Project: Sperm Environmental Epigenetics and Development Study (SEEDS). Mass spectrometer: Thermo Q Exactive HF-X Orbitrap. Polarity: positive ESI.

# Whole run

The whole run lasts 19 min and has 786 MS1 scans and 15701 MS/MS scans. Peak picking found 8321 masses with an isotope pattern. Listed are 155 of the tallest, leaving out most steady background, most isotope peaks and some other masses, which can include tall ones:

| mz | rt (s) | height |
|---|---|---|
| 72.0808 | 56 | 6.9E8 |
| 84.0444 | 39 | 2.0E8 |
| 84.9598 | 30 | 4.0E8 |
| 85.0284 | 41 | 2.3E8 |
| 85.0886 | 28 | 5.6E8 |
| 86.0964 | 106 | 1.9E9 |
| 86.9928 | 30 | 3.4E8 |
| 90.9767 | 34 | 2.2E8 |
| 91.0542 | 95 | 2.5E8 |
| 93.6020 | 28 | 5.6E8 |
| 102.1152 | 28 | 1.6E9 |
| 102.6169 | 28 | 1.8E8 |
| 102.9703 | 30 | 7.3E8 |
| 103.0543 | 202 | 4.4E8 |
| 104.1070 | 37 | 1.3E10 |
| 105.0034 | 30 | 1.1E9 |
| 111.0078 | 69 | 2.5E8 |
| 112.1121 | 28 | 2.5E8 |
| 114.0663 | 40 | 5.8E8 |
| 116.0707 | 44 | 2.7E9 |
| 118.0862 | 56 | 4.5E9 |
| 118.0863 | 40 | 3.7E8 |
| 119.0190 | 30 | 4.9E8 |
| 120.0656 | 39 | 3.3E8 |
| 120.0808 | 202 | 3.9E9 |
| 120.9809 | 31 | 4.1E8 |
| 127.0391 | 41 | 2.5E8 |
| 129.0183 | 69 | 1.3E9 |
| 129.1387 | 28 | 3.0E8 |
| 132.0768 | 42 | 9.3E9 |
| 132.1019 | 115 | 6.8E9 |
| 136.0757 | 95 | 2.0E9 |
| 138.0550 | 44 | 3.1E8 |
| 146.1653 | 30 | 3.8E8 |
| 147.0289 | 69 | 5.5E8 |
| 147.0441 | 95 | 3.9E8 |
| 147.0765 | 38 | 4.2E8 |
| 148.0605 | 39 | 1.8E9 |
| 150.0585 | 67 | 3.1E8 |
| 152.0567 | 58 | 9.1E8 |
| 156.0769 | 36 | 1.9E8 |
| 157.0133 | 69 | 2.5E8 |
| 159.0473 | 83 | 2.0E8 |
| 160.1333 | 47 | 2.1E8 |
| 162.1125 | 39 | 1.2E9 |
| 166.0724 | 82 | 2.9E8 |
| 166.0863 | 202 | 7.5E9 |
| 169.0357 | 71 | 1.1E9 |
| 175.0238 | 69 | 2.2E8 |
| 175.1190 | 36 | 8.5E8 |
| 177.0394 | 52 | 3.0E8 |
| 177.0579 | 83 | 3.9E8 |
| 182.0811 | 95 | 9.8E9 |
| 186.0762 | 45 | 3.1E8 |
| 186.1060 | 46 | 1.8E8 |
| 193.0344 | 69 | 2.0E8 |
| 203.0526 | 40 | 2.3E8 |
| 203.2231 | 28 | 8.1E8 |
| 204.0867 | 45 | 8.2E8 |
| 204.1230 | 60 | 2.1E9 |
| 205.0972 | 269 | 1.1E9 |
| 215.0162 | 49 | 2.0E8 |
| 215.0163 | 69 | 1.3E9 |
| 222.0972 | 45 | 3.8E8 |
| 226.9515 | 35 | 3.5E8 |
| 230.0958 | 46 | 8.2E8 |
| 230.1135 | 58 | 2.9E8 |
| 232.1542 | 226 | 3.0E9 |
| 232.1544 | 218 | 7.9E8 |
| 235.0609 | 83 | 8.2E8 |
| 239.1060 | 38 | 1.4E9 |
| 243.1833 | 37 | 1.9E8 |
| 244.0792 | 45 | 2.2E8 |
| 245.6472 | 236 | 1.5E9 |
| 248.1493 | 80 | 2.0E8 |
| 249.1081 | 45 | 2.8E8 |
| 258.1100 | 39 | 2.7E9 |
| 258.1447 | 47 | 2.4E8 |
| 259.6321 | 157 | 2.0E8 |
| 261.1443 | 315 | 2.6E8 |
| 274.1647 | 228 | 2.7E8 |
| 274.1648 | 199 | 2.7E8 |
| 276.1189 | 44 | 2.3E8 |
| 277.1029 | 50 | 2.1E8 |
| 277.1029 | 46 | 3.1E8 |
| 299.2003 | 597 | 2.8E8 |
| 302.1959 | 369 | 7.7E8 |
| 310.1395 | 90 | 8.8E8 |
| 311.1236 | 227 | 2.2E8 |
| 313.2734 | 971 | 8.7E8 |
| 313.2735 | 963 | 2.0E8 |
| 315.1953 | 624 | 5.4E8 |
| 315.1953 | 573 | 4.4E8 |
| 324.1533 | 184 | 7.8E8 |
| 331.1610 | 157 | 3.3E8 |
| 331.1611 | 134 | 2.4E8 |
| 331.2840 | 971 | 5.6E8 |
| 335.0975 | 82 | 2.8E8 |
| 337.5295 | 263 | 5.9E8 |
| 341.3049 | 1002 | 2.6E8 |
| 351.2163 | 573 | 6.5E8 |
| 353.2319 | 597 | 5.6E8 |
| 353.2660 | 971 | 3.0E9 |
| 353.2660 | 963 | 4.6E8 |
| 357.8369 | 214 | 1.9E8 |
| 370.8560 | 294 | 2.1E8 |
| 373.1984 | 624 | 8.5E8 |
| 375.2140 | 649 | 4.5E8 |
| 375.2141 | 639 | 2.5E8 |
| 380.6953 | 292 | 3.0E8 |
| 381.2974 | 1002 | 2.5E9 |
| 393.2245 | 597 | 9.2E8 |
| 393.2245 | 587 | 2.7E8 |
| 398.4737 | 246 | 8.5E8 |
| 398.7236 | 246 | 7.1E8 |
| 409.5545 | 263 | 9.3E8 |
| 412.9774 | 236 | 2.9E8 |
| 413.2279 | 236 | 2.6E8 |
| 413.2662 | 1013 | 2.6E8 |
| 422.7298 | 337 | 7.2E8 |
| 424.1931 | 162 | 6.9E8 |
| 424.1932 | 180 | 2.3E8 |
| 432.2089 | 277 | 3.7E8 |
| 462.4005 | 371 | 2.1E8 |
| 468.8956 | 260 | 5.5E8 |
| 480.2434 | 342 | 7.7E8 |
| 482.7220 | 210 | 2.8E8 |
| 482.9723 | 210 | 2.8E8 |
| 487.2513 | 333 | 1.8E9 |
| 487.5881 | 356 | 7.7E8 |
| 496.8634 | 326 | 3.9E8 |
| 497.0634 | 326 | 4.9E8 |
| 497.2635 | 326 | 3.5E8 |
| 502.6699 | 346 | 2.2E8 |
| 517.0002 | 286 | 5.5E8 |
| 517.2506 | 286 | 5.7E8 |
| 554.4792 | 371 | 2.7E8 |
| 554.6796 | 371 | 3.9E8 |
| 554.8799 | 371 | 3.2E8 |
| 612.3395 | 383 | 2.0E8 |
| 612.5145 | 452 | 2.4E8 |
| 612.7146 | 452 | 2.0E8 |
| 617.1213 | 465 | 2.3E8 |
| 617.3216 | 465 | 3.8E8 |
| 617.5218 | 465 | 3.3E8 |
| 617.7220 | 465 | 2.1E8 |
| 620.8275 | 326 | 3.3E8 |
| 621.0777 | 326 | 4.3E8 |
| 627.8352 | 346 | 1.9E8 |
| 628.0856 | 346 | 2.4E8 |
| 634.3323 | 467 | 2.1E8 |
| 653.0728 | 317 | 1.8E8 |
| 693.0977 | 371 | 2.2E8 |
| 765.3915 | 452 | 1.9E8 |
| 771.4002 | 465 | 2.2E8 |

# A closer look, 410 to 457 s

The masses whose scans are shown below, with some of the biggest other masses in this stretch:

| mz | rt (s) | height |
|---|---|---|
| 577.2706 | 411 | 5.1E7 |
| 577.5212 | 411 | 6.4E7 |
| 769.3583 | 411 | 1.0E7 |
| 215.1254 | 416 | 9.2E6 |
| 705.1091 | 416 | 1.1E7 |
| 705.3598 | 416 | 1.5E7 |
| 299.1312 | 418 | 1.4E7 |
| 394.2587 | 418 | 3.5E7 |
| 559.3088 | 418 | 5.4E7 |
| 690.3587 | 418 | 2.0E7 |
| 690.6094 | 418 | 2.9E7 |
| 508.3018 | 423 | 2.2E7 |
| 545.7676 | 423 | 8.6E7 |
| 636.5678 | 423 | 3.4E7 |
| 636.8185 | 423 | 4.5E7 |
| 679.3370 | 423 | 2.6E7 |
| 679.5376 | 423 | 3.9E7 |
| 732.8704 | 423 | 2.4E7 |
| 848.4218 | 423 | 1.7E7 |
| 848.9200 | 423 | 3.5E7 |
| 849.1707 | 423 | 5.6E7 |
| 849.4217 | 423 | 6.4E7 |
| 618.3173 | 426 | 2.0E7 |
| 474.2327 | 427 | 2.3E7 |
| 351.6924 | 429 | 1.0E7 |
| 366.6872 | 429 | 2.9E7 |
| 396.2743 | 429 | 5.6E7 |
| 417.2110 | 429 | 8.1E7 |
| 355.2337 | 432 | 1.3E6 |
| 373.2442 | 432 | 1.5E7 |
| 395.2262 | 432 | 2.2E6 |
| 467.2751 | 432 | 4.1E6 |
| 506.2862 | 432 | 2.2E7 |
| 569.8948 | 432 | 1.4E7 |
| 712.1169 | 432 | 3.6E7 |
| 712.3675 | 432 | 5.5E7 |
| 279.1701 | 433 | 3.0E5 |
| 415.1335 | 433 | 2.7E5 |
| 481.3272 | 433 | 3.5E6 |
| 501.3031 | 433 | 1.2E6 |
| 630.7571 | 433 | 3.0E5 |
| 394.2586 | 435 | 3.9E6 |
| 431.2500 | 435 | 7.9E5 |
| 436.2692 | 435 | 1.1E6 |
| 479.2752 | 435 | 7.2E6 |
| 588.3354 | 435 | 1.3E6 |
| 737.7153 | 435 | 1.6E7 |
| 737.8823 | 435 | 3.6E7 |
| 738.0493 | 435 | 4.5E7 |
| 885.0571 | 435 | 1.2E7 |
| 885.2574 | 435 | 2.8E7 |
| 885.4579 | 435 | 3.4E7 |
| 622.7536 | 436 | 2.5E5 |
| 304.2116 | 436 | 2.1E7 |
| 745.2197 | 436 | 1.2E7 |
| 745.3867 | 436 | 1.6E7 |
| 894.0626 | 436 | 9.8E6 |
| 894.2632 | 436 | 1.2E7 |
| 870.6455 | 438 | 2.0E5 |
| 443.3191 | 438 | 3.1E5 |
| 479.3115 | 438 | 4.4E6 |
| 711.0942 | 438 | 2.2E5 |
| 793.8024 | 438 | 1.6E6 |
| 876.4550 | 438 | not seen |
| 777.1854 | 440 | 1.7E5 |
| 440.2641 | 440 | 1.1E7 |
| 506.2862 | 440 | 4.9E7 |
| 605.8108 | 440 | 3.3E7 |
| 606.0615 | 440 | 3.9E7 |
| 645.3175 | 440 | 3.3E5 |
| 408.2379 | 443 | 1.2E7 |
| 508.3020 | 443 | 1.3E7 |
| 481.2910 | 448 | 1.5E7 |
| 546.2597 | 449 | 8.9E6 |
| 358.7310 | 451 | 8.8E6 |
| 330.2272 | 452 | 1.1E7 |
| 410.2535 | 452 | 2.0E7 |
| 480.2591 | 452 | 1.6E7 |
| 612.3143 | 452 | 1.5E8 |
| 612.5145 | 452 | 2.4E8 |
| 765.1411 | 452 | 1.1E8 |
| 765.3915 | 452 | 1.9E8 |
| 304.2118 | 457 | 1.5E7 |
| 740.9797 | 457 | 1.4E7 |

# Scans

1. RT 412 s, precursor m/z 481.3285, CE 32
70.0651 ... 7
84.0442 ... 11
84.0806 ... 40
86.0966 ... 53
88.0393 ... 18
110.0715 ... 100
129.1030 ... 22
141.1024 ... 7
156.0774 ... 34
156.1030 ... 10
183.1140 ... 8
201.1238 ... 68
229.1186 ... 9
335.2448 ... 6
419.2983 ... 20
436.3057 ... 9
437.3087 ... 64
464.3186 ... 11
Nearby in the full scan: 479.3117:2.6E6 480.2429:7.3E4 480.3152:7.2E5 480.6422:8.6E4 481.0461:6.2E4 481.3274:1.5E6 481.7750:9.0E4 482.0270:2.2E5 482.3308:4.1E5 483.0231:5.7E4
Ion formula probably C26H45N2O6+. A better scan would help confirm this. (p = 0.82).
Assigned peaks:
- 70.0651: C4H8N+
- 84.0442: C4H6NO+
- 84.0806: C5H10N+
- 86.0966: C5H12N+
- 88.0393: C3H6NO2+
- 129.1030: C6H13N2O+
- 141.1024: C7H13N2O+
- 156.1030: C8H14NO2+
- 201.1238: C9H17N2O3+
- 229.1186: C10H17N2O4+
- 436.3057: C25H42NO5+

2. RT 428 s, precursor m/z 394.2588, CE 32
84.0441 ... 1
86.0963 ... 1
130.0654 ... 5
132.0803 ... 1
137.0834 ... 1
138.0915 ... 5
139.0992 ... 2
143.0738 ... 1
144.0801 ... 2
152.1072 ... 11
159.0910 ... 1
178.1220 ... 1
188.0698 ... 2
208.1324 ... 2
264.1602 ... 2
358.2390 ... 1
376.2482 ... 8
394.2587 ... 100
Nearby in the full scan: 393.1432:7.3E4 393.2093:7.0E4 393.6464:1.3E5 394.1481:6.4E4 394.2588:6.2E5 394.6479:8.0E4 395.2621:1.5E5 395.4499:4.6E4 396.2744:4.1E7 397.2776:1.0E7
Composition C22H36NO5+; not identified further. (p = 0.98).
Assigned peaks:
- 84.0441: C4H6NO+
- 86.0963: C5H12N+
- 130.0654: C9H8N+
- 132.0803: C9H10N+
- 137.0834: C8H11NO+•
- 138.0915: C8H12NO+
- 143.0738: C10H9N+•
- 144.0801: C10H10N+
- 152.1072: C9H14NO+
- 178.1220: C11H16NO+
- 188.0698: C11H10NO2+
- 208.1324: C12H18NO2+
- 264.1602: C15H22NO3+
- 358.2390: C22H32NO3+
- 376.2482: C22H34NO4+
- 394.2587: C22H36NO5+ (precursor)

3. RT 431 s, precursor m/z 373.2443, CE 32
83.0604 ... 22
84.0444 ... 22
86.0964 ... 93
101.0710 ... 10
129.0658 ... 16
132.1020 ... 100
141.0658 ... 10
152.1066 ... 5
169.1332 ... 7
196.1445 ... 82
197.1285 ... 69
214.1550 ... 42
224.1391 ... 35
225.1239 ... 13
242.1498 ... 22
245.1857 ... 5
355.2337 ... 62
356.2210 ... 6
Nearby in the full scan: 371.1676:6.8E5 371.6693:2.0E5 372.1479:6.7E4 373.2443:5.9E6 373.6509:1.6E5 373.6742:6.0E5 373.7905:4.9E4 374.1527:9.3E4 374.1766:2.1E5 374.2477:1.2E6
Composition C17H33N4O5+; not identified further. (p = 1.00). Likely class: Carboxylic acids and derivatives.
Assigned peaks:
- 83.0604: C4H7N2+
- 84.0444: C4H6NO+
- 86.0964: C5H12N+
- 101.0710: C4H9N2O+
- 129.0658: C5H9N2O2+
- 132.1020: C6H14NO2+
- 141.0658: C6H9N2O2+
- 152.1066: C9H14NO+
- 169.1332: C9H17N2O+
- 196.1445: C10H18N3O+
- 197.1285: C10H17N2O2+
- 214.1550: C10H20N3O2+
- 224.1391: C11H18N3O2+
- 225.1239: C11H17N2O3+
- 242.1498: C11H20N3O3+
- 245.1857: C12H25N2O3+
- 355.2337: C17H31N4O4+

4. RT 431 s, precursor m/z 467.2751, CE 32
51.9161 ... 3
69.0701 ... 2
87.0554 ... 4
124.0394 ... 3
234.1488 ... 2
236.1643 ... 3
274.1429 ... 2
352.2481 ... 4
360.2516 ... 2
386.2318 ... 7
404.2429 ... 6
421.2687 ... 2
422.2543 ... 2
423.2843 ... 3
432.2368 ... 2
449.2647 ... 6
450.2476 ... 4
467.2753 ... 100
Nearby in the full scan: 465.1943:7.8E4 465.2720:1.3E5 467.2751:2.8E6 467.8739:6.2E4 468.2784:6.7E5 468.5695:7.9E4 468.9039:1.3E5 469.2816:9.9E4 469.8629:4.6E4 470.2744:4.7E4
Ion formula probably C24H39N2O7+. (p = 0.81).
Assigned peaks:
- 69.0701: C5H9+
- 87.0554: C3H7N2O+
- 124.0394: C6H6NO2+
- 234.1488: C14H20NO2+
- 236.1643: C14H22NO2+
- 274.1429: C16H20NO3+
- 352.2481: C20H34NO4+
- 386.2318: C23H32NO4+
- 404.2429: C23H34NO5+
- 421.2687: C23H37N2O5+
- 422.2543: C23H36NO6+
- 423.2843: C23H39N2O5+
- 432.2368: C24H34NO6+
- 449.2647: C24H37N2O6+
- 450.2476: C24H36NO7+
- 467.2753: C24H39N2O7+ (precursor)

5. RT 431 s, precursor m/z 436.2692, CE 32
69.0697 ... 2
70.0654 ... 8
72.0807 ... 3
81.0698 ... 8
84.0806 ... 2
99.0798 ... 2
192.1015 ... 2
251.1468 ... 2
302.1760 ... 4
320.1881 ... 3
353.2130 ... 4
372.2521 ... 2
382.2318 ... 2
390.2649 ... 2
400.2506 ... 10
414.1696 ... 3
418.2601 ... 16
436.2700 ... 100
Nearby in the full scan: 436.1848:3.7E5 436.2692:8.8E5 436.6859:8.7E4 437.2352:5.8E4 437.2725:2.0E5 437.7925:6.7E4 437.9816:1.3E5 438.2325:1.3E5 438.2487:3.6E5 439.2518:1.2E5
Composition C24H38NO6+; not identified further. (p = 0.99).
Assigned peaks:
- 69.0697: C5H9+
- 70.0654: C4H8N+
- 72.0807: C4H10N+
- 81.0698: C6H9+
- 84.0806: C5H10N+
- 99.0798: C6H11O+
- 192.1015: C11H14NO2+
- 302.1760: C18H24NO3+
- 390.2649: C23H36NO4+
- 418.2601: C24H36NO5+
- 436.2700: C24H38NO6+ (precursor)

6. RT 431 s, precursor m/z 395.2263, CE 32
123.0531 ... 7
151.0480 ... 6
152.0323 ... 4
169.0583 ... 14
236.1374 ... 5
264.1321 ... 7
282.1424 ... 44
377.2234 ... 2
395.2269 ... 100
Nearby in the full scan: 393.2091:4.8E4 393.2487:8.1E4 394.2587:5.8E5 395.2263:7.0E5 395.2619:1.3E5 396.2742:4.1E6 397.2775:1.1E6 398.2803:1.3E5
Elutes with scan 3, and together they fit one molecule, C17H32N4O5, as [M+H]+ there and [M+Na]+ here. So this ion is probably C17H32N4NaO5+.
Assigned peaks:
- 123.0531: C4H8N2NaO+
- 151.0480: C5H8N2NaO2+
- 152.0323: C5H7NNaO3+
- 169.0583: C5H10N2NaO3+
- 236.1374: C10H19N3NaO2+
- 264.1321: C11H19N3NaO3+
- 282.1424: C11H21N3NaO4+
- 395.2269: C17H32N4NaO5+ (precursor)

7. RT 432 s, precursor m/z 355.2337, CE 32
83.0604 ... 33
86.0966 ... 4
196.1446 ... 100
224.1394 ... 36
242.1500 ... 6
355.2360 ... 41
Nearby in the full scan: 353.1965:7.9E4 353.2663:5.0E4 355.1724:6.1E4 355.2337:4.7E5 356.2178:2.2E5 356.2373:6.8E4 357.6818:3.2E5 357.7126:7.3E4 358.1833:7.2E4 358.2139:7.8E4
Elutes with scan 3, and together they fit one molecule, C17H32N4O5, as [M+H]+ there and [M+H-H2O]+ here. The ion is then C17H31N4O4+.
Assigned peaks:
- 83.0604: C4H7N2+
- 196.1446: C10H18N3O+
- 224.1394: C11H18N3O2+
- 242.1500: C11H20N3O3+
- 355.2360: C17H31N4O4+ (precursor)

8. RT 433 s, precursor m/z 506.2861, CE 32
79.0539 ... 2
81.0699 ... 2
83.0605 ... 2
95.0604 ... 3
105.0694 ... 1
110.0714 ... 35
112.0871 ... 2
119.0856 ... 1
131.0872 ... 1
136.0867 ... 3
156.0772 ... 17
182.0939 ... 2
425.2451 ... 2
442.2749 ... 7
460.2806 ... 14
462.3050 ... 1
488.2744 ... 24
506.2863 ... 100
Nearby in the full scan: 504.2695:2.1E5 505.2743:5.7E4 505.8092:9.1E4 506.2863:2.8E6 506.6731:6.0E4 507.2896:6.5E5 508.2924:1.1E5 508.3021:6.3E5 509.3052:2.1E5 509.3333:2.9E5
Likely formula C26H39N3O7 ([M+H]+, ion C26H40N3O7+). (p = 0.79).
Assigned peaks:
- 79.0539: C6H7+
- 81.0699: C6H9+
- 83.0605: C4H7N2+
- 95.0604: C5H7N2+
- 105.0694: C8H9+
- 110.0714: C5H8N3+
- 112.0871: C5H10N3+
- 136.0867: C7H10N3+
- 156.0772: C6H10N3O2+
- 425.2451: C25H33N2O4+
- 460.2806: C25H38N3O5+
- 488.2744: C26H38N3O6+
- 506.2863: C26H40N3O7+ (precursor)

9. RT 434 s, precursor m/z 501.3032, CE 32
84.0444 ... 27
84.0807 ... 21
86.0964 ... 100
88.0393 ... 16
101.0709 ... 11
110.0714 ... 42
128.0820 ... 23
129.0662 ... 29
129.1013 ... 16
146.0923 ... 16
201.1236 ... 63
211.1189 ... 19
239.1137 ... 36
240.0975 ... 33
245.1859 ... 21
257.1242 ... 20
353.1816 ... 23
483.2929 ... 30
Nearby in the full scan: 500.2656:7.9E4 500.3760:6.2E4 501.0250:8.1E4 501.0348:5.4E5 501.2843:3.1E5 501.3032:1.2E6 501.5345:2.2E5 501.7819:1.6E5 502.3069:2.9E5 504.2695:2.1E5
Likely formula C22H40N6O7 ([M+H]+, ion C22H41N6O7+). (p = 0.99).
Assigned peaks:
- 84.0444: C4H6NO+
- 84.0807: C5H10N+
- 86.0964: C5H12N+
- 88.0393: C3H6NO2+
- 101.0709: C4H9N2O+
- 110.0714: C5H8N3+
- 128.0820: C5H10N3O+
- 129.0662: C5H9N2O2+
- 146.0923: C5H12N3O2+
- 201.1236: C9H17N2O3+
- 211.1189: C9H15N4O2+
- 240.0975: C10H14N3O4+
- 245.1859: C12H25N2O3+
- 257.1242: C10H17N4O4+
- 353.1816: C16H25N4O5+
- 483.2929: C22H39N6O6+

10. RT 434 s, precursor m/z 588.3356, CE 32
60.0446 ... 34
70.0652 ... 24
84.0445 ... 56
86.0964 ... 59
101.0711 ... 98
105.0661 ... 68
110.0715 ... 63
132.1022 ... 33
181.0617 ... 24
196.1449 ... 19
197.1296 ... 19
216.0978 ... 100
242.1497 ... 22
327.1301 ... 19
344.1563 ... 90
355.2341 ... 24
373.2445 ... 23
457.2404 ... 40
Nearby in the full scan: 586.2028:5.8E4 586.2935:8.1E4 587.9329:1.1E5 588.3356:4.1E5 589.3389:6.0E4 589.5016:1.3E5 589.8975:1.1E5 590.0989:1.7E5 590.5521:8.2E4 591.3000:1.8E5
Likely formula C25H45N7O9 ([M+H]+, ion C25H46N7O9+). (p = 0.99). Likely class: Carboxylic acids and derivatives.
Assigned peaks:
- 60.0446: C2H6NO+
- 70.0652: C4H8N+
- 84.0445: C4H6NO+
- 86.0964: C5H12N+
- 101.0711: C4H9N2O+
- 105.0661: C3H9N2O2+
- 110.0715: C5H8N3+
- 132.1022: C6H14NO2+
- 181.0617: C8H9N2O3+
- 196.1449: C10H18N3O+
- 216.0978: C8H14N3O4+
- 242.1497: C11H20N3O3+
- 327.1301: C13H19N4O6+
- 344.1563: C13H22N5O6+
- 373.2445: C17H33N4O5+
- 457.2404: C19H33N6O7+

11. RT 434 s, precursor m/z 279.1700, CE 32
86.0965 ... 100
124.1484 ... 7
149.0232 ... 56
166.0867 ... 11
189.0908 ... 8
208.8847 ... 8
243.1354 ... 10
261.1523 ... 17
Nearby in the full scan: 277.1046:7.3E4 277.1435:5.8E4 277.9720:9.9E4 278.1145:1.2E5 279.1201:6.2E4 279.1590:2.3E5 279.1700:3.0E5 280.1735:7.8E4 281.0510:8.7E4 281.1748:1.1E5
Likely formula C15H22N2O3 ([M+H]+, ion C15H23N2O3+). (p = 0.95). Likely class: Carboxylic acids and derivatives.
Assigned peaks:
- 86.0965: C5H12N+
- 149.0232: C8H5O3+
- 166.0867: C9H12NO2+
- 189.0908: C12H13O2+
Ranked candidates for C15H22N2O3 [M+H]+:
- H-Ile-Phe, CCC(C)C(N)C(=O)NC(Cc1ccccc1)C(=O)O 17%
- H-Leu-Phe-OH, CC(C)CC(N)C(=O)NC(Cc1ccccc1)C(=O)O 6%
- other 77%

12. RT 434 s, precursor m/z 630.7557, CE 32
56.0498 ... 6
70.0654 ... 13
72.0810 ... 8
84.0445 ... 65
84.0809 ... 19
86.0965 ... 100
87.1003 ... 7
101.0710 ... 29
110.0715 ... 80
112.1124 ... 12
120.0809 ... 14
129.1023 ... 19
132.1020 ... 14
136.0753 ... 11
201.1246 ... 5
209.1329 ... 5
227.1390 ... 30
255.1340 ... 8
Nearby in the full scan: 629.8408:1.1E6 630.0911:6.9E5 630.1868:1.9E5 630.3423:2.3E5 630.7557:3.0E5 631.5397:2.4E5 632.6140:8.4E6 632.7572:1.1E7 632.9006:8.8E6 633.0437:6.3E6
Fragments with one fitting formula: 132.1020 C6H14NO2+, 129.1023 C6H13N2O+, 120.0809 C8H10N+, 112.1124 C7H14N+, 110.0715 C5H8N3+, 101.0710 C4H9N2O+, 86.0965 C5H12N+, 84.0809 C5H10N+, 84.0445 C4H6NO+, 72.0810 C4H10N+, 70.0654 C4H8N+, 56.0498 C3H6N+. No confident formula. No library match. The spectrum may be mixed.

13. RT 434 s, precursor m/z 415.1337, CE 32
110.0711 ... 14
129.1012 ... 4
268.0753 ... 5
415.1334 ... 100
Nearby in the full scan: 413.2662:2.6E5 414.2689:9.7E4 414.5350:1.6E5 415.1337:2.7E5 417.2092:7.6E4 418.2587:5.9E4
[M+Na]+ of C16H20N6O6; best candidate, uncertain: COC(=O)NC(C(=O)OC)C(O)Cc1c(C)nc2n(C)c3nc[nH]c3c(=O)n12. This ion alone may not settle the call. (p = 0.61).
Assigned peaks:
- 110.0711: C5H8N3+
- 415.1334: C16H20N6NaO6+ (precursor)

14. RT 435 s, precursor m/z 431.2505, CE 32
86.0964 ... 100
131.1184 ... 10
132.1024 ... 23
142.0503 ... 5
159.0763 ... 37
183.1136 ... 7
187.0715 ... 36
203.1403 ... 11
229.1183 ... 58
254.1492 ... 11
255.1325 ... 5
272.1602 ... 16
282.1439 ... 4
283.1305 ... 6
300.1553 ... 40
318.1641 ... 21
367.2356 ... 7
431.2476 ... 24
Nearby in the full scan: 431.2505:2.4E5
Likely formula C19H34N4O7 ([M+H]+, ion C19H35N4O7+). (p = 1.00).
Assigned peaks:
- 86.0964: C5H12N+
- 131.1184: C6H15N2O+
- 132.1024: C6H14NO2+
- 142.0503: C6H8NO3+
- 159.0763: C6H11N2O3+
- 183.1136: C9H15N2O2+
- 187.0715: C7H11N2O4+
- 229.1183: C10H17N2O4+
- 254.1492: C12H20N3O3+
- 272.1602: C12H22N3O4+
- 300.1553: C13H22N3O5+
- 367.2356: C18H31N4O4+
- 431.2476: C19H35N4O7+ (precursor)

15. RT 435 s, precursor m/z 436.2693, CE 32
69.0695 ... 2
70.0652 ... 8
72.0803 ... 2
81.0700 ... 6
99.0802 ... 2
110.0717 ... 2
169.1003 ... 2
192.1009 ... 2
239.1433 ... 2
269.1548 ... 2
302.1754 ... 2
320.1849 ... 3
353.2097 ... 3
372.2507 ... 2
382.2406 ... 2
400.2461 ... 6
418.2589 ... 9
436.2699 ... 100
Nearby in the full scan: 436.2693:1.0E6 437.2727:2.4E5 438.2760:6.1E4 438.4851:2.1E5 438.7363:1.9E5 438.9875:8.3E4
Composition C24H38NO6+; not identified further. (p = 0.99).
Assigned peaks:
- 69.0695: C5H9+
- 70.0652: C4H8N+
- 72.0803: C4H10N+
- 81.0700: C6H9+
- 99.0802: C6H11O+
- 169.1003: C13H13+
- 239.1433: C17H19O+
- 302.1754: C18H24NO3+
- 320.1849: C18H26NO4+
- 418.2589: C24H36NO5+
- 436.2699: C24H38NO6+ (precursor)

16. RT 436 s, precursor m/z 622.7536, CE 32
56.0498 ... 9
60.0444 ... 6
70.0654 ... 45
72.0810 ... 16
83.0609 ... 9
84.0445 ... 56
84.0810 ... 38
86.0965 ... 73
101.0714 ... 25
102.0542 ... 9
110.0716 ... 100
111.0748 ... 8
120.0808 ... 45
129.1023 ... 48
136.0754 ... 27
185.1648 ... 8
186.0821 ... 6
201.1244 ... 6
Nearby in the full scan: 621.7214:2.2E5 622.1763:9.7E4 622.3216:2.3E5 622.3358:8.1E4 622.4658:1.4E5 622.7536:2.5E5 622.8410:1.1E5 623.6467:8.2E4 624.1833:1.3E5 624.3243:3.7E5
Fragments with one fitting formula: 129.1023 C6H13N2O+, 120.0808 C8H10N+, 110.0716 C5H8N3+, 101.0714 C4H9N2O+, 86.0965 C5H12N+, 84.0810 C5H10N+, 84.0445 C4H6NO+, 83.0609 C4H7N2+, 72.0810 C4H10N+, 70.0654 C4H8N+, 60.0444 C2H6NO+, 56.0498 C3H6N+. No confident formula. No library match. The spectrum may be mixed.

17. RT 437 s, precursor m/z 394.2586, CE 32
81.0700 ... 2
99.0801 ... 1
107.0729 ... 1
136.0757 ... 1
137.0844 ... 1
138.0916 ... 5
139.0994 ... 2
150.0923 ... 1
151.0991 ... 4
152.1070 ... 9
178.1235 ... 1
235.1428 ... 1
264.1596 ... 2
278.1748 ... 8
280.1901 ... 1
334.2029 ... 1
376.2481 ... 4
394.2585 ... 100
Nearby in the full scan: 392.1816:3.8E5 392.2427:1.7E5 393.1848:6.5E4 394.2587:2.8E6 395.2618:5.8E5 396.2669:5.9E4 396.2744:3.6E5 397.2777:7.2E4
Composition C22H36NO5+; not identified further. (p = 0.99).
Assigned peaks:
- 81.0700: C6H9+
- 99.0801: C6H11O+
- 107.0729: C7H9N+•
- 136.0757: C8H10NO+
- 137.0844: C8H11NO+•
- 138.0916: C8H12NO+
- 150.0923: C9H12NO+
- 151.0991: C9H13NO+•
- 152.1070: C9H14NO+
- 178.1235: C11H16NO+
- 264.1596: C15H22NO3+
- 278.1748: C16H24NO3+
- 280.1901: C16H26NO3+
- 376.2481: C22H34NO4+
- 394.2585: C22H36NO5+ (precursor)

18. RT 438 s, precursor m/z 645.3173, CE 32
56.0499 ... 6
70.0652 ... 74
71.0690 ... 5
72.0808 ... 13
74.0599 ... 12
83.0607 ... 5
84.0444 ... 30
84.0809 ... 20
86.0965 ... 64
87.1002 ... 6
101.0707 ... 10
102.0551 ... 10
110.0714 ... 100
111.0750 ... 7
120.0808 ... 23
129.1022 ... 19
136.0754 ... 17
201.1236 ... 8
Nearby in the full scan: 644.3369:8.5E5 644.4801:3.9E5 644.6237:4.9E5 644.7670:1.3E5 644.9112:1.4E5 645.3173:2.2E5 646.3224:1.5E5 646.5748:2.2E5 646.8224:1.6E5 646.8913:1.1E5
Fragments with one fitting formula: 136.0754 C8H10NO+, 129.1022 C6H13N2O+, 120.0808 C8H10N+, 110.0714 C5H8N3+, 102.0551 C4H8NO2+, 101.0707 C4H9N2O+, 86.0965 C5H12N+, 84.0809 C5H10N+, 84.0444 C4H6NO+, 83.0607 C4H7N2+, 74.0599 C3H8NO+, 72.0808 C4H10N+, 70.0652 C4H8N+, 56.0499 C3H6N+. No confident formula. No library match. The spectrum may be mixed.

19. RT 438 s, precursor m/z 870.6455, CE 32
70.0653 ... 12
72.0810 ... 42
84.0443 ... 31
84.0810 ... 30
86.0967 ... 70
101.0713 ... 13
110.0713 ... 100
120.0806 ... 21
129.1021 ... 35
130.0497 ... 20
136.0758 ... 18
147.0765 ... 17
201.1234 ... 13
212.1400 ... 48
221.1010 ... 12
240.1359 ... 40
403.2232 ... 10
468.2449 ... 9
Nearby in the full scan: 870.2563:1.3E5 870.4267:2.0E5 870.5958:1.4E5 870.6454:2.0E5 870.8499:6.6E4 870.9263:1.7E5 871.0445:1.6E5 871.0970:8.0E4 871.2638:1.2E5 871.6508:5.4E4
Fragments with one fitting formula: 147.0765 C5H11N2O3+, 136.0758 C8H10NO+, 130.0497 C5H8NO3+, 129.1021 C6H13N2O+, 120.0806 C8H10N+, 110.0713 C5H8N3+, 101.0713 C4H9N2O+, 86.0967 C5H12N+, 84.0810 C5H10N+, 84.0443 C4H6NO+, 72.0810 C4H10N+, 70.0653 C4H8N+. No confident formula. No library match. The spectrum may be mixed.

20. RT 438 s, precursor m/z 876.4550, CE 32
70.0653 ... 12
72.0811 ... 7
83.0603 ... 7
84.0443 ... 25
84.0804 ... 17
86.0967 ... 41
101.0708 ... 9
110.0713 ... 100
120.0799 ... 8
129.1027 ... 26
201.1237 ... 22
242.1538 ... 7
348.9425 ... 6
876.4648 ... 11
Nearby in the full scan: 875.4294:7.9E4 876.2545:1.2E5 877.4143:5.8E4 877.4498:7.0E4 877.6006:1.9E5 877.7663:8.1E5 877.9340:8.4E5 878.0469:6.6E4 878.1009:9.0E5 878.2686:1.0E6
Fragments with one fitting formula: 129.1027 C6H13N2O+, 110.0713 C5H8N3+, 101.0708 C4H9N2O+, 86.0967 C5H12N+, 84.0804 C5H10N+, 84.0443 C4H6NO+, 83.0603 C4H7N2+, 72.0811 C4H10N+, 70.0653 C4H8N+. No confident formula. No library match.

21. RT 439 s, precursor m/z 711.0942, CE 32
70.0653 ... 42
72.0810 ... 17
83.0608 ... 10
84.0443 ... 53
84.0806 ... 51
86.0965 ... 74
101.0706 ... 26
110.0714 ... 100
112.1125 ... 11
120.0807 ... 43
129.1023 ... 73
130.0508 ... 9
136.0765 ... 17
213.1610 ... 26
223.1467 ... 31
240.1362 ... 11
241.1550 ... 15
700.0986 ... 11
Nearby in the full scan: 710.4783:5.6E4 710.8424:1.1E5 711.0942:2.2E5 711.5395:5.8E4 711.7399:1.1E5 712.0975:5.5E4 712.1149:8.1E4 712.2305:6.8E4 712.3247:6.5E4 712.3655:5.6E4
Fragments with one fitting formula: 129.1023 C6H13N2O+, 120.0807 C8H10N+, 112.1125 C7H14N+, 110.0714 C5H8N3+, 101.0706 C4H9N2O+, 86.0965 C5H12N+, 84.0806 C5H10N+, 84.0443 C4H6NO+, 83.0608 C4H7N2+, 72.0810 C4H10N+, 70.0653 C4H8N+. No confident formula. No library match. The spectrum may be mixed.

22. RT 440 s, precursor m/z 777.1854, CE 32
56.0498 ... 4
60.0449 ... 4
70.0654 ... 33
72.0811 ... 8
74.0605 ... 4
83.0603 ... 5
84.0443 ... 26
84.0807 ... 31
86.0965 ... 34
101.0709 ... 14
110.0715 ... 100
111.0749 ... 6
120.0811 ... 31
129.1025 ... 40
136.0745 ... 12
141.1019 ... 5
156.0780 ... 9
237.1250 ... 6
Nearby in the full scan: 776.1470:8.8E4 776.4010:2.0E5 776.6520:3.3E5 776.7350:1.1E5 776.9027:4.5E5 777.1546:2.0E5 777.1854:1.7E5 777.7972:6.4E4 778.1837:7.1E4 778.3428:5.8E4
Fragments with one fitting formula: 129.1025 C6H13N2O+, 120.0811 C8H10N+, 110.0715 C5H8N3+, 101.0709 C4H9N2O+, 86.0965 C5H12N+, 84.0807 C5H10N+, 84.0443 C4H6NO+, 72.0811 C4H10N+, 70.0654 C4H8N+. No confident formula. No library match. The spectrum may be mixed.

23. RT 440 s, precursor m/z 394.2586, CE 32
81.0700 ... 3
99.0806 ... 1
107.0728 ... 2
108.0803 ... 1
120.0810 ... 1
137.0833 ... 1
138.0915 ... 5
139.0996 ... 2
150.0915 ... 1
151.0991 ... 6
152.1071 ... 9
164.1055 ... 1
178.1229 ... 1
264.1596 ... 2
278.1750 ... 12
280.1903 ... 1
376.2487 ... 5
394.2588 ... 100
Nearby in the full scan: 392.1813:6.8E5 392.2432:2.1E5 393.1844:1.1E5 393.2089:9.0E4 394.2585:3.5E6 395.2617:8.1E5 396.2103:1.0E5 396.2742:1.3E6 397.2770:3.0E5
Composition C22H36NO5+; not identified further. (p = 0.99).
Assigned peaks:
- 81.0700: C6H9+
- 99.0806: C6H11O+
- 107.0728: C7H9N+•
- 108.0803: C7H10N+
- 120.0810: C8H10N+
- 138.0915: C8H12NO+
- 150.0915: C9H12NO+
- 151.0991: C9H13NO+•
- 152.1071: C9H14NO+
- 178.1229: C11H16NO+
- 264.1596: C15H22NO3+
- 278.1750: C16H24NO3+
- 280.1903: C16H26NO3+
- 376.2487: C22H34NO4+
- 394.2588: C22H36NO5+ (precursor)

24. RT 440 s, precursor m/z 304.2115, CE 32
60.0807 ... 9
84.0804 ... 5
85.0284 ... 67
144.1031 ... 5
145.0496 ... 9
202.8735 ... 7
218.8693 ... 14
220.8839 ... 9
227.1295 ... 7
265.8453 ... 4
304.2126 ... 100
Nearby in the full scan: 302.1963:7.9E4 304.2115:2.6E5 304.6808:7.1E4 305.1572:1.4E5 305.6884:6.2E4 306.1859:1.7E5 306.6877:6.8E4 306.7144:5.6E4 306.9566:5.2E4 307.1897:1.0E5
Level 3: CAR 8:0;O | C15H29NO5 | [M+H]+. Only the carbons, unsaturation and extra oxygens of the chain are known.
Assigned peaks:
- 60.0807: C3H10N+
- 84.0804: C5H10N+
- 85.0284: C4H5O2+
- 145.0496: C6H9O4+
- 304.2126: C15H30NO5+ (precursor)

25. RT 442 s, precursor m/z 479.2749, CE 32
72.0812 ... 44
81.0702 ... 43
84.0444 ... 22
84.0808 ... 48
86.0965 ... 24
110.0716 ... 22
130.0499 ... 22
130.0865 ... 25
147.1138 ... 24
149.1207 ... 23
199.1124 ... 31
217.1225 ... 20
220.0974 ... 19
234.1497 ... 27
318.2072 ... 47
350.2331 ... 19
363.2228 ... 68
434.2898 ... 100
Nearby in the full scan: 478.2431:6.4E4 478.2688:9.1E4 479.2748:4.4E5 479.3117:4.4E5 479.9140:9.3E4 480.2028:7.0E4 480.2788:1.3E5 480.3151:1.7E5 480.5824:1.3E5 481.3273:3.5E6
Ion formula probably C25H39N2O7+. A better scan would help confirm this. (p = 0.79) The spectrum may be mixed.
Assigned peaks:
- 72.0812: C4H10N+
- 81.0702: C6H9+
- 84.0444: C4H6NO+
- 84.0808: C5H10N+
- 86.0965: C5H12N+
- 130.0499: C5H8NO3+
- 130.0865: C6H12NO2+
- 147.1138: C6H15N2O2+
- 149.1207: C10H15N+•
- 199.1124: C14H15O+
- 217.1225: C14H17O2+
- 220.0974: C12H14NO3+
- 234.1497: C14H20NO2+
- 318.2072: C19H28NO3+
- 350.2331: C20H32NO4+

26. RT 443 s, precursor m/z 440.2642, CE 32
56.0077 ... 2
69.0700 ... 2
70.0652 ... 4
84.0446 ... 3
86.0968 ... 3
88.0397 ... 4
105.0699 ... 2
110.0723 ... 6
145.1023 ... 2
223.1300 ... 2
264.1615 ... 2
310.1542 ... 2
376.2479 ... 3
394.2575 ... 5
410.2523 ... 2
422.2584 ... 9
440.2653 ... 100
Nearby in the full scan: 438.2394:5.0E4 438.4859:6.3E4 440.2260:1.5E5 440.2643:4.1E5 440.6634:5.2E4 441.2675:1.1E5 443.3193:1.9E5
Ion formula probably C23H38NO7+. (p = 0.68).
Assigned peaks:
- 69.0700: C5H9+
- 70.0652: C4H8N+
- 84.0446: C4H6NO+
- 86.0968: C5H12N+
- 88.0397: C3H6NO2+
- 105.0699: C8H9+
- 376.2479: C22H34NO4+
- 440.2653: C23H38NO7+ (precursor)
Ranked candidates for C23H37NO7 [M+H]+:
- CCN1CC2(COC)CCC(O)C34C2CC(O)(C13)C1(O)CC(OC)C2CC4C1(O)C2O 24%
- CCN1CC2(COC)CCC(O)C34C5CC6C(OC)CC(O)(C5C6O)C(O)(C(O)C23)C14 11%
- CCN1CC2(COC)CCC(OC)C34C2CC(O)(C13)C1(O)CC(O)C2CC4C1(O)C2O 8%
- other 57%

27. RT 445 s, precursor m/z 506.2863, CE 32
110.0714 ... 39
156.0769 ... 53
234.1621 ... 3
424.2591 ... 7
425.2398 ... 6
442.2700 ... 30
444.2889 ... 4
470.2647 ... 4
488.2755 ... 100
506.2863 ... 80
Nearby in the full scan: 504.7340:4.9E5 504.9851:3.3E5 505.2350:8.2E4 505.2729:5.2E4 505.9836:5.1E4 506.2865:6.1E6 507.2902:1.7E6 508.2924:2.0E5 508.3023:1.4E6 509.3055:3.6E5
Likely formula C26H39N3O7 ([M+H]+, ion C26H40N3O7+). (p = 0.80).
Assigned peaks:
- 110.0714: C5H8N3+
- 156.0769: C6H10N3O2+
- 424.2591: C25H34N3O3+
- 442.2700: C25H36N3O4+
- 470.2647: C26H36N3O5+
- 488.2755: C26H38N3O6+
- 506.2863: C26H40N3O7+ (precursor)

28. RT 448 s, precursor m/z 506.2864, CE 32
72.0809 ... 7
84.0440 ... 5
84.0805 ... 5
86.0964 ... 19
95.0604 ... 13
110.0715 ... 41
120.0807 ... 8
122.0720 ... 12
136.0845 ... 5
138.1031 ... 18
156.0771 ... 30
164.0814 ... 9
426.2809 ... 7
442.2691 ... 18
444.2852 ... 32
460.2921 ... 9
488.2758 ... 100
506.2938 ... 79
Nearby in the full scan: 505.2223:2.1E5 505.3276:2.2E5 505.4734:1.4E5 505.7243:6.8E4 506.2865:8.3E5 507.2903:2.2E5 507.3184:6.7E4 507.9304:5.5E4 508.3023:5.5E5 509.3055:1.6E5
Precursor loses H2O to 488.2758. Formula candidates: C26H40N3O7+ 0.85. If right, neutral C26H39N3O7, [M+H]+. If C26H40N3O7+: assigned ions: 488.2758 C26H38N3O6+, 444.2852 C25H38N3O4+, 442.2691 C25H36N3O4+, 164.0814 C8H10N3O+, 156.0771 C6H10N3O2+, 138.1031 C7H12N3+, 122.0720 C6H8N3+, 120.0807 C8H10N+, 110.0715 C5H8N3+, 95.0604 C5H7N2+, 86.0964 C5H12N+, 84.0805 C5H10N+, 84.0440 C4H6NO+, 72.0809 C4H10N+. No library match.

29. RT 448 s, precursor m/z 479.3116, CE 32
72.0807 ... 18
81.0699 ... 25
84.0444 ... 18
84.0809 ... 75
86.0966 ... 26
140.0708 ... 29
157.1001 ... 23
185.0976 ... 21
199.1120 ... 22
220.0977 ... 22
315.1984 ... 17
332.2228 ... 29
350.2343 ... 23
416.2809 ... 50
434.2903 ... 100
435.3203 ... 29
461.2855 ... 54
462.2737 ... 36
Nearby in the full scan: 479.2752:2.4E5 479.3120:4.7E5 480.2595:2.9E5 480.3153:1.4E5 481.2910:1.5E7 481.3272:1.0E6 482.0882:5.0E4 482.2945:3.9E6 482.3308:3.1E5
Composition C26H43N2O6+; not identified further. A better scan would help confirm this. (p = 0.91).
Assigned peaks:
- 72.0807: C4H10N+
- 81.0699: C6H9+
- 84.0444: C4H6NO+
- 84.0809: C5H10N+
- 86.0966: C5H12N+
- 140.0708: C7H10NO2+
- 199.1120: C14H15O+
- 220.0977: C12H14NO3+
- 315.1984: C23H25N+•
- 332.2228: C20H30NO3+
- 350.2343: C23H30N2O+•
- 416.2809: C25H38NO4+
- 434.2903: C25H40NO5+

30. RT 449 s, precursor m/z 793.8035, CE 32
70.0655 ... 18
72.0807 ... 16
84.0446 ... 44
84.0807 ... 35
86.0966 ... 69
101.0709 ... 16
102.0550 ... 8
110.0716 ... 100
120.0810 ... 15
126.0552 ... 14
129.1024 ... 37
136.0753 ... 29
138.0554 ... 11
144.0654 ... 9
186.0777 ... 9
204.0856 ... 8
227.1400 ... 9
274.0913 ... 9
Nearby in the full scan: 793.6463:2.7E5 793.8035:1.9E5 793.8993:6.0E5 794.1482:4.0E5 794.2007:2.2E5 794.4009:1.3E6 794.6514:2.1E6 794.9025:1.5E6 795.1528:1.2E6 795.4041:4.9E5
Fragments with one fitting formula: 144.0654 C6H10NO3+, 138.0554 C7H8NO2+, 129.1024 C6H13N2O+, 126.0552 C6H8NO2+, 120.0810 C8H10N+, 110.0716 C5H8N3+, 102.0550 C4H8NO2+, 101.0709 C4H9N2O+, 86.0966 C5H12N+, 84.0807 C5H10N+, 84.0446 C4H6NO+, 72.0807 C4H10N+, 70.0655 C4H8N+. No confident formula. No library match. The spectrum may be mixed.

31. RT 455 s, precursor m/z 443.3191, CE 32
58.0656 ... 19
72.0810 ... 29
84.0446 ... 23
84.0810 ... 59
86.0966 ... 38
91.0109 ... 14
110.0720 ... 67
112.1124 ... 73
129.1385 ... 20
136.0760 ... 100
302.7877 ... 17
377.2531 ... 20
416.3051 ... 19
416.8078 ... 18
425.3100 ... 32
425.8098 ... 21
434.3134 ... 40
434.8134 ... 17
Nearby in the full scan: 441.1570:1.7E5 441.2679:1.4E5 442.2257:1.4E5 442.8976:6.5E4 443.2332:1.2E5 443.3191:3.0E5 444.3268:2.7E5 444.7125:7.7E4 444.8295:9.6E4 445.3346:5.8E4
Fragments with one fitting formula: 136.0760 C8H10NO+, 129.1385 C7H17N2+, 112.1124 C7H14N+, 86.0966 C5H12N+, 84.0810 C5H10N+, 84.0446 C4H6NO+, 72.0810 C4H10N+, 58.0656 C3H8N+. No confident formula. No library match.

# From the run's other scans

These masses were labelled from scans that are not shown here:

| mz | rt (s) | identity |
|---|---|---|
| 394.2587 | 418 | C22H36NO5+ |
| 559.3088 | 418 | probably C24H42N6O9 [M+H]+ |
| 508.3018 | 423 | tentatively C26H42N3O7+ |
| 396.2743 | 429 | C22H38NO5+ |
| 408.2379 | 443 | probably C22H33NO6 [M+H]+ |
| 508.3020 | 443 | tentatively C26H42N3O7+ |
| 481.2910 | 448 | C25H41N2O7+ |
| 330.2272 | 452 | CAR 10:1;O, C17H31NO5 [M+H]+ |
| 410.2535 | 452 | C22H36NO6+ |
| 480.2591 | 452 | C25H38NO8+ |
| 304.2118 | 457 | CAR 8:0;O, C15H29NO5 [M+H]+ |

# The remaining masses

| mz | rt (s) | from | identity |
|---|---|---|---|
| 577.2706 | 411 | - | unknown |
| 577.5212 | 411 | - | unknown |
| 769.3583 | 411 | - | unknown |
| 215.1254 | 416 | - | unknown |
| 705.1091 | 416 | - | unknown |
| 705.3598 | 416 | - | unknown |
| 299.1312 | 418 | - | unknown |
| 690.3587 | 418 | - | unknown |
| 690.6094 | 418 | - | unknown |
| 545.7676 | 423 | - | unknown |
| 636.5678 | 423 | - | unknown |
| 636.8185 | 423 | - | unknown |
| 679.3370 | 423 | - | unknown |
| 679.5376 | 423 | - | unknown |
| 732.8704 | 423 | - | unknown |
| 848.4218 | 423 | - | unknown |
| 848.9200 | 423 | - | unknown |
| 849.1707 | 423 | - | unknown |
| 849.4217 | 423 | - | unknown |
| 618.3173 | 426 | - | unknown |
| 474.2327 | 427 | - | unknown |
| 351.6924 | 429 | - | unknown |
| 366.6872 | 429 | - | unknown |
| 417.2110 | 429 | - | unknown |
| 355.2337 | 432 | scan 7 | tentatively C17H31N4O4+ |
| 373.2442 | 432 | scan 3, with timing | probably [M+H]+ of the molecule that gives 395.2262 (C17H32N4O5) |
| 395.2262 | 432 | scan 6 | probably C17H32N4O5 [M+Na]+ |
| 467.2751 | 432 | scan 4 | tentatively C24H39N2O7+ |
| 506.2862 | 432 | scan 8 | probably C26H39N3O7 [M+H]+ |
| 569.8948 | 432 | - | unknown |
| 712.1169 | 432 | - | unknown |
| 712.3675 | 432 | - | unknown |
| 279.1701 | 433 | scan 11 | probably C15H22N2O3 [M+H]+ |
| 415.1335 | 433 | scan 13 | tentatively COC(=O)NC(C(=O)OC)C(O)Cc1c(C)nc2n(C)c3nc[nH]c3c(=O)n12, C16H20N6O6 [M+Na]+ |
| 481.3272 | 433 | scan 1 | tentatively C26H45N2O6+ |
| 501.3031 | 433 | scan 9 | probably C22H40N6O7 [M+H]+ |
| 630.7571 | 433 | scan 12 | unknown |
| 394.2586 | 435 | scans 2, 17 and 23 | C22H36NO5+ |
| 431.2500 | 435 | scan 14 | probably C19H34N4O7 [M+H]+ |
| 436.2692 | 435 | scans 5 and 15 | C24H38NO6+ |
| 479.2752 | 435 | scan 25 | tentatively C25H39N2O7+ (the spectrum may be mixed) |
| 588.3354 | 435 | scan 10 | probably C25H45N7O9 [M+H]+ |
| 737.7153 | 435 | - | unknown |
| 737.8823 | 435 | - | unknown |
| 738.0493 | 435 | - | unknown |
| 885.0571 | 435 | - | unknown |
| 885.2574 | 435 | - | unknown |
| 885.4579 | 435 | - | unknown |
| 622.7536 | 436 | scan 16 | unknown |
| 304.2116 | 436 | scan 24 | CAR 8:0;O, C15H29NO5 [M+H]+ |
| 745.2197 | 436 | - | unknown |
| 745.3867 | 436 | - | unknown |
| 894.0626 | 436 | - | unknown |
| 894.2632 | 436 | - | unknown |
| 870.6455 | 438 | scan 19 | unknown |
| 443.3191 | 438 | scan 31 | unknown |
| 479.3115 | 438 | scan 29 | probably C26H43N2O6+ |
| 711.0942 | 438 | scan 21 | unknown |
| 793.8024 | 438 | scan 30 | unknown |
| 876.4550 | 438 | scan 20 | unknown |
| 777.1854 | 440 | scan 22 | unknown |
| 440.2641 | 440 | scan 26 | tentatively C23H38NO7+ |
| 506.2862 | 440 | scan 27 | probably C26H39N3O7 [M+H]+ |
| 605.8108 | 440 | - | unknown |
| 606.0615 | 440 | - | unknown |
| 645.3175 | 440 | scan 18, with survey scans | probably an isotope peak of 644.6487 |
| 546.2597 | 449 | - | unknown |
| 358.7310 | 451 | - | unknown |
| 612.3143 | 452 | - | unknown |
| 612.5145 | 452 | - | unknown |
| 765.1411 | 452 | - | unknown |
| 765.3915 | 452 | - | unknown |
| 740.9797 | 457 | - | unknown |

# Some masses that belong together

- At 432 s, 2 masses probably come from one molecule, C17H32N4O5: 395.2262 [M+Na]+ and 373.2442 [M+H]+.